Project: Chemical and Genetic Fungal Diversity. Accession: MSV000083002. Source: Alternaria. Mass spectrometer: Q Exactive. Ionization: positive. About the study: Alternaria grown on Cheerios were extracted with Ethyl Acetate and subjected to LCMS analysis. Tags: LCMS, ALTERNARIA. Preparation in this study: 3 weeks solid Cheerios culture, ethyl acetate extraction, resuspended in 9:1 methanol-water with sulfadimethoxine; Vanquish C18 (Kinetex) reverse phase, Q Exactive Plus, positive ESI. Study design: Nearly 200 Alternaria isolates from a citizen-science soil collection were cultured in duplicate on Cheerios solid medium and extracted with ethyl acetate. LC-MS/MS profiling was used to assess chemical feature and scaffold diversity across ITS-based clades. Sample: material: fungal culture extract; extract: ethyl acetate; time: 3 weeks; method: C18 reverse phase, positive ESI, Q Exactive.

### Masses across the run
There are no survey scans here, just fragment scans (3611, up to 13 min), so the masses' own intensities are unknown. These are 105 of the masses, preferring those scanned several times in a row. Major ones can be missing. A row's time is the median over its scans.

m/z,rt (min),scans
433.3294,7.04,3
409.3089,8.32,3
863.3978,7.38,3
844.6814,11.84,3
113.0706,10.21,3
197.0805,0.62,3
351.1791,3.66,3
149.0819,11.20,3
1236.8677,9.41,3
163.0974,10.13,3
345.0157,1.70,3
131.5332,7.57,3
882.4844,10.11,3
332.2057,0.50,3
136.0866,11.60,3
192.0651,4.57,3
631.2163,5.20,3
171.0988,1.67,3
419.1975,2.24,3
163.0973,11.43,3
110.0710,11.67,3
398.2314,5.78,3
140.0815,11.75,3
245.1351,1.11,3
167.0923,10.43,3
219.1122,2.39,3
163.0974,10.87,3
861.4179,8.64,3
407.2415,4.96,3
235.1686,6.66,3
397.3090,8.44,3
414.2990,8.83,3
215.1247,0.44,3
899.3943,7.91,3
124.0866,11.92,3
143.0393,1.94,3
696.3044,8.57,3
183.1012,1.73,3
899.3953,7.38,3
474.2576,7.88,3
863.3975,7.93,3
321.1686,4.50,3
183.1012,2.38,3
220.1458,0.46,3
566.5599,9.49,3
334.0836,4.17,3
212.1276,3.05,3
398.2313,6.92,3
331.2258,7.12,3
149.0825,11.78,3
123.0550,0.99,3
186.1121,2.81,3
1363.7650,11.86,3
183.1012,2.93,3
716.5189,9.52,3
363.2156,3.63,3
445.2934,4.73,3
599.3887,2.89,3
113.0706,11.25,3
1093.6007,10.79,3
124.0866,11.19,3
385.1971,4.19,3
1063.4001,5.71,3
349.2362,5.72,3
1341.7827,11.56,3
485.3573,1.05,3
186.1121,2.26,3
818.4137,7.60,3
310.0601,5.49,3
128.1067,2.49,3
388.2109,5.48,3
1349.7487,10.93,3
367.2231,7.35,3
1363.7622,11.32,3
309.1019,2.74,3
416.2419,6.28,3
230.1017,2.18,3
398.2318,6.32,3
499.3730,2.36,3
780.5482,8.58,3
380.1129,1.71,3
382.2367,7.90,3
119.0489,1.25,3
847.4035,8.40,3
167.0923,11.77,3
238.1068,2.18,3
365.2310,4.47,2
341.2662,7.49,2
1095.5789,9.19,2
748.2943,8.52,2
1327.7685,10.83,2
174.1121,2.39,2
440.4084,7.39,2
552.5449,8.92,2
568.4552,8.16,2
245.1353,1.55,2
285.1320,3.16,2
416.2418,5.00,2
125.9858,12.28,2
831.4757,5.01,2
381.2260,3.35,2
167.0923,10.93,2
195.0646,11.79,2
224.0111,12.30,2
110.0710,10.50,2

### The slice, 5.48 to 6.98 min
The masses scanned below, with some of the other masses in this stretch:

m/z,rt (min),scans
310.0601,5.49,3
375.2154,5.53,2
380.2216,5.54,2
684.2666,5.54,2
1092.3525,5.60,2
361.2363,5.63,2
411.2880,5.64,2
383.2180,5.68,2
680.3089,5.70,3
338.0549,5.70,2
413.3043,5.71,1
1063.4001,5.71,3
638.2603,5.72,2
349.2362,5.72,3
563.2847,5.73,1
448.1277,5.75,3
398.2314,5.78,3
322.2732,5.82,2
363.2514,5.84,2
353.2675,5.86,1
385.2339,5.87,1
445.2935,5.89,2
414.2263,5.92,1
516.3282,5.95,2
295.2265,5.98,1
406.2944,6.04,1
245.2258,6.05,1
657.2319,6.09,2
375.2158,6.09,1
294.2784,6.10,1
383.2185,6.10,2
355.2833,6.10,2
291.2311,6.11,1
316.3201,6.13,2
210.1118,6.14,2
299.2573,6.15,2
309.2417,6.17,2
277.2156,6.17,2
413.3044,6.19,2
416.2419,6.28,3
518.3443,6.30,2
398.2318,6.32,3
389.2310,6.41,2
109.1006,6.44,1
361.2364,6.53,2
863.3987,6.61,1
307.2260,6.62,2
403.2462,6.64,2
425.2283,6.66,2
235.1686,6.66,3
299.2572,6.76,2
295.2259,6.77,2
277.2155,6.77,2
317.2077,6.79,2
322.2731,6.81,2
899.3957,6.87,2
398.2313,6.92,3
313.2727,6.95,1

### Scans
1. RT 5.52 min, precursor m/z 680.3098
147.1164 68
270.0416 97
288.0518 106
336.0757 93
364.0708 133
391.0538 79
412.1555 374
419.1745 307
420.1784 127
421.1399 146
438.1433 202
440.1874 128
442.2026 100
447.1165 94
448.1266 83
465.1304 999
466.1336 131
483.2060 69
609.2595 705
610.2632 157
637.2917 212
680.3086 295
Fragments with one fitting formula: 147.1164 C11H15+.

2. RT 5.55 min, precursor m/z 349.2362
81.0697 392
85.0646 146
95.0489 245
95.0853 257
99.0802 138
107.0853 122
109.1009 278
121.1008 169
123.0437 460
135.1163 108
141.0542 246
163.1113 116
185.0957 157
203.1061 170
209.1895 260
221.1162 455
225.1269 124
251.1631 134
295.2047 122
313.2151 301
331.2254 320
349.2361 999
Ion formula C21H33O4+; adduct and structure open. Estimated probability 1.00.

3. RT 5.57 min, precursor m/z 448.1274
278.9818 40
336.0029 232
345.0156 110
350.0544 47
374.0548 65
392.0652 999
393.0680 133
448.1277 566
Likely metal adduct ion. Estimated probability 0.50.

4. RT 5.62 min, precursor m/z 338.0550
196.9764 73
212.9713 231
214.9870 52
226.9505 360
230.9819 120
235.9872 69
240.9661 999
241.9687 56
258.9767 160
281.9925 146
Likely inorganic or metal-containing ion. Estimated probability 0.80.

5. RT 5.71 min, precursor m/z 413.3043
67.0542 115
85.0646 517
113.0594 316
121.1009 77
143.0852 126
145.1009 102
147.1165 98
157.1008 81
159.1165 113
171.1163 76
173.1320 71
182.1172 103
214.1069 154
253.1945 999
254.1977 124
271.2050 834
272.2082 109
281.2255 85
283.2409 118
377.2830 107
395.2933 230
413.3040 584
Ion formula C27H41O3+; adduct and structure open. Estimated probability 0.99.

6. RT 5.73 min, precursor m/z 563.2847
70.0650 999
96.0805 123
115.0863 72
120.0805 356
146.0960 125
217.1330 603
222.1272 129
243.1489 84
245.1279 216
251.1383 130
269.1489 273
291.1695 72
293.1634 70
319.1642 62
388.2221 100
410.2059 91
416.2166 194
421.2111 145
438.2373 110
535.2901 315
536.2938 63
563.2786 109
Likely formula C31H38N4O6 ([M+H]+, ion C31H39N4O6+). Estimated probability 1.00. Likely class: Peptidomimetics.
Structure candidates for C31H38N4O6 [M+H]+, most likely first: CC1NC(=O)C(C(C)C)OC(=O)C(Cc2ccccc2)NC(=O)C(Cc2ccccc2)NC(=O)C2CCCN2C1=O (in silico), p=21%; COC(=O)CCCCC1NC(=O)C2CCCN2C(=O)C(Cc2ccccc2)NC(=O)C(Cc2ccccc2)NC1=O, p=3%; not listed, p=76%

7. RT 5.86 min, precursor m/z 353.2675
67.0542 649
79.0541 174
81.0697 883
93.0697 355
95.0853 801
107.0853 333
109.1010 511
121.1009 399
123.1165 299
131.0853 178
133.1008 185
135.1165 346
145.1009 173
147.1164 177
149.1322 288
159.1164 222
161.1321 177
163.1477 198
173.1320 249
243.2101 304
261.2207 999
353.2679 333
Lipid MG 18:3 (C21H36O4, [M+H]+); chains and positions are not fixed. Estimated probability 0.93.

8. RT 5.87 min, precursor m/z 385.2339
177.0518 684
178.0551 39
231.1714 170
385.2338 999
Likely formula C22H34O4 ([M+Na]+, ion C22H34NaO4+). Estimated probability 0.97.
Structure candidates for C22H34O4 [M+Na]+, most likely first: Bicycloalternarene 5, COC1CCC(=O)C(CC2C(C(C)=CCC=C(C)C)CCC2(C)O)=C1O, p=7%; Tricycloalternarene 11b, COC1CCC2=C(CC3C(C(C)CCCC(C)CO)=CCC3(C)O2)C1=O, p=5%; Tricycloalternarene 11a, COC1CCC(=O)C2=C1OC1(C)CC=C(C(C)CCCC(C)CO)C1C2, p=3%; not listed, p=85%

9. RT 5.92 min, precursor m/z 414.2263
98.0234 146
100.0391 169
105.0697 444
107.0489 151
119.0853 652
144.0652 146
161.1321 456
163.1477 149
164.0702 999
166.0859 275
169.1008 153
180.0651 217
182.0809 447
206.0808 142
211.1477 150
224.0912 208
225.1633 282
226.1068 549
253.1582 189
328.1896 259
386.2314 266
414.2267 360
Ion formula C24H32NO5+; adduct and structure open. Estimated probability 0.98.

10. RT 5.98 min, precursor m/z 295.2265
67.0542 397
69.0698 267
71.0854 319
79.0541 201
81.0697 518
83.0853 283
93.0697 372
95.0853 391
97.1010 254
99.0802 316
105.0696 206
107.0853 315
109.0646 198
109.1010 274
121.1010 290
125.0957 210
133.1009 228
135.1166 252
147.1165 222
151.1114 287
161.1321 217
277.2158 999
Ion formula C18H31O3+; adduct and structure open. Estimated probability 1.00.

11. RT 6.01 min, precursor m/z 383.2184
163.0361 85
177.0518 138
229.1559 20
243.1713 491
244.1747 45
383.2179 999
Likely formula C22H32O4 ([M+Na]+, ion C22H32NaO4+). Estimated probability 0.98.
Structure candidates for C22H32O4 [M+Na]+, most likely first: BCA 5, COC1CCC(=O)C(CC2C(C(C)=CCC=C(C)C)=CCC2(C)O)=C1O, p=8%; Tricycloalternarene 10b, COC1CCC2=C(CC3C(C(C)CCC=C(C)CO)=CCC3(C)O2)C1=O, p=6%; not listed, p=86%

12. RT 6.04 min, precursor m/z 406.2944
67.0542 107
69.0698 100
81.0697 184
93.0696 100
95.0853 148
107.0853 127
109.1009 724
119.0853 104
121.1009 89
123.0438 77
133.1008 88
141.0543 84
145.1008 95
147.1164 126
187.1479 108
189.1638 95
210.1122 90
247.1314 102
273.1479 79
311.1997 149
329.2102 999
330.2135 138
Best ion formula, uncertain: C24H40NO4+. Estimated probability 0.84.

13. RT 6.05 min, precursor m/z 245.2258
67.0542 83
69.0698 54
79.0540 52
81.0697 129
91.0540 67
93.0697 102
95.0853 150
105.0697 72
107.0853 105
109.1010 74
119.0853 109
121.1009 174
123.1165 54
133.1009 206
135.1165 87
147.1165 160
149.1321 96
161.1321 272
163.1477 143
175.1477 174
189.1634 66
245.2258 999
Ion formula C18H29+; adduct and structure open. Estimated probability 1.00.

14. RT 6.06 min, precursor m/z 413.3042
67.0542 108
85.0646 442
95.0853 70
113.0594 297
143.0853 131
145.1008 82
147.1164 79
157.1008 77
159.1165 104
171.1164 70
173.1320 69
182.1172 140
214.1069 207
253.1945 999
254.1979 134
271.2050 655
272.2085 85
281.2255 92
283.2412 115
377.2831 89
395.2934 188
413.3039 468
Ion formula C27H41O3+; adduct and structure open. Estimated probability 0.99.

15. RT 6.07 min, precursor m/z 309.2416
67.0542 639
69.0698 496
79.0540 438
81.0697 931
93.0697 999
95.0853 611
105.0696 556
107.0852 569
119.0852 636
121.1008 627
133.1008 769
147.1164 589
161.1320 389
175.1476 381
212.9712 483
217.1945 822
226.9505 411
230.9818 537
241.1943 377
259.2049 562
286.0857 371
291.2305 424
Ion formula C19H33O3+; adduct and structure open. Estimated probability 1.00.

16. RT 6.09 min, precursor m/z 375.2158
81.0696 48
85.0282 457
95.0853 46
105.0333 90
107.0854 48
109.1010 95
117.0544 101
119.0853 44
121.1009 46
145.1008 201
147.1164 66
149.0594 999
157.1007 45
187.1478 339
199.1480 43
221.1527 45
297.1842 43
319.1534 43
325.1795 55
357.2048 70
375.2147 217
Ion formula C22H31O5+; adduct and structure open. Estimated probability 1.00.

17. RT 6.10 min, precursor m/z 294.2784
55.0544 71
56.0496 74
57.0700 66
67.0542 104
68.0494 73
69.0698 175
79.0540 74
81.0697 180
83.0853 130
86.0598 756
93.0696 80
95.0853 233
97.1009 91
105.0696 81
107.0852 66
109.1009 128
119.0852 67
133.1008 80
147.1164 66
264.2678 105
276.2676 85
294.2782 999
Ion formula C19H36NO+; adduct and structure open. Estimated probability 0.99.

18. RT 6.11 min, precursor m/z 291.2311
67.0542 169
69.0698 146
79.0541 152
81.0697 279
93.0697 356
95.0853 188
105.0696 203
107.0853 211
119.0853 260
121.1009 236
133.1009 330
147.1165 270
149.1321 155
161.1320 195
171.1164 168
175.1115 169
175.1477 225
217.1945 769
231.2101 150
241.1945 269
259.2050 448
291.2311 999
Ion formula C19H31O2+; adduct and structure open. Estimated probability 1.00.

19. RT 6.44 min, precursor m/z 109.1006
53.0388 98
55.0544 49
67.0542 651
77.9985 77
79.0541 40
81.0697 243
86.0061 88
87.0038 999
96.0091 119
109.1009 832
Neutral losses: C2H4 to 81.0697, C3H6 to 67.0542. Ion formula C8H13+; adduct and structure open.

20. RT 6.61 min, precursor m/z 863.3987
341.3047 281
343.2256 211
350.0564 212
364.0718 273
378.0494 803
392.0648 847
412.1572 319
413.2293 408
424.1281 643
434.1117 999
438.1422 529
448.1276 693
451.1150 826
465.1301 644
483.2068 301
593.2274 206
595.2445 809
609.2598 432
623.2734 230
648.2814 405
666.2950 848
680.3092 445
No confident match or formula.

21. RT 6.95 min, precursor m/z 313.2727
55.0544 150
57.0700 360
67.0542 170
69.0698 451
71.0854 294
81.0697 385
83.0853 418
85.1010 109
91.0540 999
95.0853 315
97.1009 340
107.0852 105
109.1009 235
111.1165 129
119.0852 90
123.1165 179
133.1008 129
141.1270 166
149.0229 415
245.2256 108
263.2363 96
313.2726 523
Level 3: related to the [M+H]+ ion of Methyl 12-hydroxyoctadecanoate, CCCCCCC(O)CCCCCCCCCCC(=O)OC, with -H2 (-2.0157 Da). So [M+H]+ of C19H36O3. Suggests two fewer hydrogens (one more ring or double bond). The formula is firmer than the structure.

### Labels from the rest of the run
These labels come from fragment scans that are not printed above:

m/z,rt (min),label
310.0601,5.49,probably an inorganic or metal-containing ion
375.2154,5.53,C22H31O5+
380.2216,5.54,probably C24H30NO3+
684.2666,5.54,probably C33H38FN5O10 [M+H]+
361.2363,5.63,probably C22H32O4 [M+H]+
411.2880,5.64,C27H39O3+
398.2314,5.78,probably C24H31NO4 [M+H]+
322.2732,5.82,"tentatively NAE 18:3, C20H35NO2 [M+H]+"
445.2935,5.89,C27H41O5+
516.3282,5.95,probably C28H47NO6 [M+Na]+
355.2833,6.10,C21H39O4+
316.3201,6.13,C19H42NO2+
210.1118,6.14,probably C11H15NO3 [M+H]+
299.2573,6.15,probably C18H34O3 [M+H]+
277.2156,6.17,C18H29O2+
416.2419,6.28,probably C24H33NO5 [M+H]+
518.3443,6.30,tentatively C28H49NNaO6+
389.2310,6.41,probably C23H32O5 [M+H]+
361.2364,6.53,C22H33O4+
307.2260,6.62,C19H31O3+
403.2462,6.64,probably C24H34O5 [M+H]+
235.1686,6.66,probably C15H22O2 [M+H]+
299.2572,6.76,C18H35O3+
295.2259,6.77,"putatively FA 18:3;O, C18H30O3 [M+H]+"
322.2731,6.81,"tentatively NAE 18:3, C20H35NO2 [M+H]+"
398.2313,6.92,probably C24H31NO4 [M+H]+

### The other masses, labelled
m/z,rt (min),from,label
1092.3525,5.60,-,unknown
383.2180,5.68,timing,probably [M+Na]+ of the molecule that gives 361.2363 (C22H32O4)
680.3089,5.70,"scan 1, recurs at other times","unknown (perhaps background, or a peak's tail)"
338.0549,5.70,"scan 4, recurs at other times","probably an inorganic or metal-containing ion (perhaps background, or a peak's tail)"
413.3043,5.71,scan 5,C27H41O3+
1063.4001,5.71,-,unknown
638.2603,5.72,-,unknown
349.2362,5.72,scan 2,C21H33O4+
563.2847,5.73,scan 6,probably C31H38N4O6 [M+H]+
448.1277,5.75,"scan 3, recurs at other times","probably a metal adduct ion (perhaps background, or a peak's tail)"
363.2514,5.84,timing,probably [M+H]+ of the molecule that gives 385.2339 (C22H34O4)
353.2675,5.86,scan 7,"MG 18:3, C21H36O4 [M+H]+"
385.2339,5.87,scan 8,probably C22H34O4 [M+Na]+
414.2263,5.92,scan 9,C24H32NO5+
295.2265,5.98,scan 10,C18H31O3+
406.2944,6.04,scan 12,tentatively C24H40NO4+
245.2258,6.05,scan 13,C18H29+
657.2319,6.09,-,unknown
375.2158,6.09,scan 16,C22H31O5+
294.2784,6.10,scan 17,C19H36NO+
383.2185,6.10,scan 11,probably C22H32O4 [M+Na]+
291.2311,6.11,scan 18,C19H31O2+
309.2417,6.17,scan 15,C19H33O3+
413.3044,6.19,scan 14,C27H41O3+
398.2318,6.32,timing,probably [M+H-H2O]+ of the molecule that gives 416.2419 (C24H33NO5)
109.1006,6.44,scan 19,probably C8H13+
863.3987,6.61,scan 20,unknown
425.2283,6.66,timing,probably [M+Na]+ of the molecule that gives 403.2462 (C24H34O5)
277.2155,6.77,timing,probably [M+H-H2O]+ of the molecule that gives 295.2259 (putatively FA 18:3;O)
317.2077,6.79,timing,probably [M+Na]+ of the molecule that gives 295.2259 (putatively FA 18:3;O)
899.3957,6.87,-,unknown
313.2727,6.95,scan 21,probably C19H36O3 [M+H]+

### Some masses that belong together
- At 5.63 min, 2 masses probably come from one molecule, C22H32O4: 361.2363 [M+H]+ and 383.2180 [M+Na]+.
- At 5.87 min, 2 masses probably come from one molecule, C22H34O4: 385.2339 [M+Na]+ and 363.2514 [M+H]+.
- At 6.28 min, 2 masses probably come from one molecule, C24H33NO5: 416.2419 [M+H]+ and 398.2318 [M+H-H2O]+.
- At 6.64 min, 2 masses probably come from one molecule, C24H34O5: 403.2462 [M+H]+ and 425.2283 [M+Na]+.
- At 6.77 min, 3 masses probably come from one molecule, putatively FA 18:3;O (C18H30O3): 295.2259 [M+H]+, 317.2077 [M+Na]+ and 277.2155 [M+H-H2O]+.